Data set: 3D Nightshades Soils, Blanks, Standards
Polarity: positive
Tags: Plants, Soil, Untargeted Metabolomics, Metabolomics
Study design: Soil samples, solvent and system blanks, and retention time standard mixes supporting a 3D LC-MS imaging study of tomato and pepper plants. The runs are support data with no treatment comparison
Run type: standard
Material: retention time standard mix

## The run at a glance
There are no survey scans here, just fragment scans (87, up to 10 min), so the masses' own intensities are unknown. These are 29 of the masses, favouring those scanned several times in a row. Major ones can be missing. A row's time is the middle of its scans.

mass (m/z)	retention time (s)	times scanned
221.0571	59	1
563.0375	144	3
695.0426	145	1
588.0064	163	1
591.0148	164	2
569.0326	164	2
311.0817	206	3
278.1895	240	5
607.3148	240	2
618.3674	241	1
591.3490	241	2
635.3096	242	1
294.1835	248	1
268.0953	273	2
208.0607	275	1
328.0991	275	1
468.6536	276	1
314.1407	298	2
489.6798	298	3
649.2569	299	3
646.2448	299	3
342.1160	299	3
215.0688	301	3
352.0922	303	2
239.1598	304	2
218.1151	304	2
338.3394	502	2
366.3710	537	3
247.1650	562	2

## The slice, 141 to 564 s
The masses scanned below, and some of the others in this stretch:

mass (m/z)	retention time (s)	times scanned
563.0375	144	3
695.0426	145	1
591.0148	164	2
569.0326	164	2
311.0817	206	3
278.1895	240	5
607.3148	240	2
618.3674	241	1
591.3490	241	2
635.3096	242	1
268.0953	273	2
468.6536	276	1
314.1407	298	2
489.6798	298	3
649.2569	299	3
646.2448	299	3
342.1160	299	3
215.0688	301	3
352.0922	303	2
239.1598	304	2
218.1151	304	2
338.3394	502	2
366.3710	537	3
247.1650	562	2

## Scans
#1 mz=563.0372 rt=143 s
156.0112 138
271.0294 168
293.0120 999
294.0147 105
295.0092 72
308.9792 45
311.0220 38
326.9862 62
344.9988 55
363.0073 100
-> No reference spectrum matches. Tentative formulas, best first: C27H16O12P+ 0.09.

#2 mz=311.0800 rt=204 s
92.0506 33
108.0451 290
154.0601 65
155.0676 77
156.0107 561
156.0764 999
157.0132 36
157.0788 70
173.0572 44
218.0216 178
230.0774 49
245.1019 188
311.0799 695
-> [M+H]+ of C12H14N4O4S, probably Sulfadimethoxine, COc1cc(NS(=O)(=O)c2ccc(N)cc2)nc(OC)n1. Class: Benzene and substituted derivatives.
Peaks: 311.0799 precursor | 245.1019 C12H13N4O2+ loss of H2O2S | 173.0572 C6H9N2O4+ | 156.0764 C6H10N3O2+ (piece *Nc1cc(OC)nc(OC)n1) | 156.0107 C6H6NO2S+ (piece *S(=O)(=O)c1ccc(N)cc1) | 154.0601 C6H8N3O2+ (piece *Nc1cc(OC)nc(OC)n1) | 108.0451 C6H6NO+
Candidates for C12H14N4O4S [M+H]+, with the chance of each: Sulfadimethoxine, COc1cc(NS(=O)(=O)c2ccc(N)cc2)nc(OC)n1: 79% | sulphamoprine, COc1cc(OC)nc(NS(=O)(=O)c2ccc(N)cc2)n1: 9% | Sulfadoxine, COc1ncnc(NS(=O)(=O)c2ccc(N)cc2)c1OC: 5% | something else: 7%

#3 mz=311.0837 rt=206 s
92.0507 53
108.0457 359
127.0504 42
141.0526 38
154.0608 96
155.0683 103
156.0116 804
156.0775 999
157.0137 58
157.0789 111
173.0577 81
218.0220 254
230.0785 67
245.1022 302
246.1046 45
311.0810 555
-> [M+H]+ of C12H14N4O4S, probably Sulfadimethoxine, COc1cc(NS(=O)(=O)c2ccc(N)cc2)nc(OC)n1.
Peaks: 311.0810 precursor | 245.1022 C12H13N4O2+ loss of H2O2S | 218.0220 C6H8N3O4S+ (piece *S(=O)(=O)Nc1cc(OC)nc(OC)n1) | 156.0775 C6H10N3O2+ (piece *Nc1cc(OC)nc(OC)n1) | 156.0116 C6H6NO2S+ (piece *S(=O)(=O)c1ccc(N)cc1) | 154.0608 C6H8N3O2+ (piece *Nc1cc(OC)nc(OC)n1) | 127.0504 C5H7N2O2+ | 92.0507 C6H6N+ (piece *c1ccc(N)cc1)
Candidates for C12H14N4O4S [M+H]+, with the chance of each: Sulfadimethoxine, COc1cc(NS(=O)(=O)c2ccc(N)cc2)nc(OC)n1: 79% | sulphamoprine, COc1cc(OC)nc(NS(=O)(=O)c2ccc(N)cc2)n1: 9% | Sulfadoxine, COc1ncnc(NS(=O)(=O)c2ccc(N)cc2)c1OC: 5% | something else: 7%

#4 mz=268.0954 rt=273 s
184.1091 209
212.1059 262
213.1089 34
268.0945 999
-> The ion is C16H14NO3+. Class: Coumarins and derivatives. This scan alone may not settle the call.
Peaks: 268.0945 precursor | 212.1059 C14H14NO+ loss of C2O2

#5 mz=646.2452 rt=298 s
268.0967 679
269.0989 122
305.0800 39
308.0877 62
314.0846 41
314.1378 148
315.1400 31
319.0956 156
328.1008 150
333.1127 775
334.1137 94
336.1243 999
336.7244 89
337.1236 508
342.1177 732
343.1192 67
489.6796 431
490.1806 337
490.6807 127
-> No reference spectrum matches. Tentative formulas, best first: C39H36NO8+ 0.12.

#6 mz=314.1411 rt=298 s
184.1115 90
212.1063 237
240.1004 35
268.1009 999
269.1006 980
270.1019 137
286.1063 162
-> Probably not a sample metabolite as such: calcium adduct ion, CaC17H24NO2+.

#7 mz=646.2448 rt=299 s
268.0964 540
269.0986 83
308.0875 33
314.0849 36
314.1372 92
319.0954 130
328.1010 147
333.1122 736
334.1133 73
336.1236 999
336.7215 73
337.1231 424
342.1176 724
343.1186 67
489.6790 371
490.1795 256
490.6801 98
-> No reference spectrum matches. Tentative formulas, best first: C39H36NO8+ 0.14.

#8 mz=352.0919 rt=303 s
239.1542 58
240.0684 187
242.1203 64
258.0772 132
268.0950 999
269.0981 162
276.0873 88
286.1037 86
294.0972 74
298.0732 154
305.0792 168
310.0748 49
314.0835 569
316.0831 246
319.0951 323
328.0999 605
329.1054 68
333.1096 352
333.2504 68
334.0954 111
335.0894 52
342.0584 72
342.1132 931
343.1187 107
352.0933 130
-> [M+K]+ of C18H19NO4, probably Coumarin 314, CCOC(=O)c1cc2cc3c4c(c2oc1=O)CCCN4CCC3. Some main peaks are unassigned, so the spectrum may be mixed.

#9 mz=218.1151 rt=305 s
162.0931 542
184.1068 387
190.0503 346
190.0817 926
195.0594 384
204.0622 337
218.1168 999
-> Best ion formula, uncertain: C13H16NO2+. This scan alone may not settle the call. Some main peaks are unassigned, so the spectrum may be mixed.

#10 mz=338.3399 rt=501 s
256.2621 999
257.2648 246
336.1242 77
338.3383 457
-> Best ion formula, uncertain: C22H44NO+.
Peaks: 338.3383 precursor | 256.2621 C16H34NO+ loss of C6H10
Candidates for C22H43NO [M+H]+, with the chance of each: N-cyclohexylhexadecanamide, CCCCCCCCCCCCCCCC(=O)NC1CCCCC1: 33% | something else: 67%

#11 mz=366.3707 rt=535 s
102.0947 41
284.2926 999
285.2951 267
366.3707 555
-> Likely N-cyclohexyloctadecanamide, CCCCCCCCCCCCCCCCCC(=O)NC1CCCCC1 or a close isomer (C24H47NO, [M+H]+).
Peaks: 366.3707 precursor | 284.2926 C18H38NO+ loss of C6H10

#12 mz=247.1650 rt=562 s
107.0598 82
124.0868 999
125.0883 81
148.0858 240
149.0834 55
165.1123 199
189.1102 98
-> Best ion formula, uncertain: C12H19N6+.
Peaks: 165.1123 C8H13N4+ loss of C4H6N2 | 149.0834 C7H9N4+ loss of C5H10N2 | 148.0858 C8H10N3+ loss of C4H9N3 | 124.0868 C6H10N3+ | 107.0598 C6H7N2+

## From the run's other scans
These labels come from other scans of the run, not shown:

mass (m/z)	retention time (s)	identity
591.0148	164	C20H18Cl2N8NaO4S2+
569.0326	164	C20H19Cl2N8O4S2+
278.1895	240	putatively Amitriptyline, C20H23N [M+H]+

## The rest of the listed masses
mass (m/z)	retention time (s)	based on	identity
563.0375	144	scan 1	no label
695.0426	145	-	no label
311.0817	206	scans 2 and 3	likely Sulfadimethoxine, C12H14N4O4S [M+H]+, often an added standard
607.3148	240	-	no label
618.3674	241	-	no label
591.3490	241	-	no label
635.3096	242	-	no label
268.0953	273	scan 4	probably C16H14NO3+
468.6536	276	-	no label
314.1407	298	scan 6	probably a calcium adduct ion
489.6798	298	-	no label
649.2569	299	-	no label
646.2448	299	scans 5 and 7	no label
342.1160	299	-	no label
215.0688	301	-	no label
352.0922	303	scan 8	likely Coumarin 314, C18H19NO4 [M+K]+ (the spectrum may be mixed), usually a lab contaminant
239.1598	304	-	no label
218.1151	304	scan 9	tentatively C13H16NO2+ (the spectrum may be mixed)
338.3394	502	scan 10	tentatively C22H44NO+
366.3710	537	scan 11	likely N-cyclohexyloctadecanamide or an isomer, C24H47NO [M+H]+, usually a lab contaminant
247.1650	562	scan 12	tentatively C12H19N6+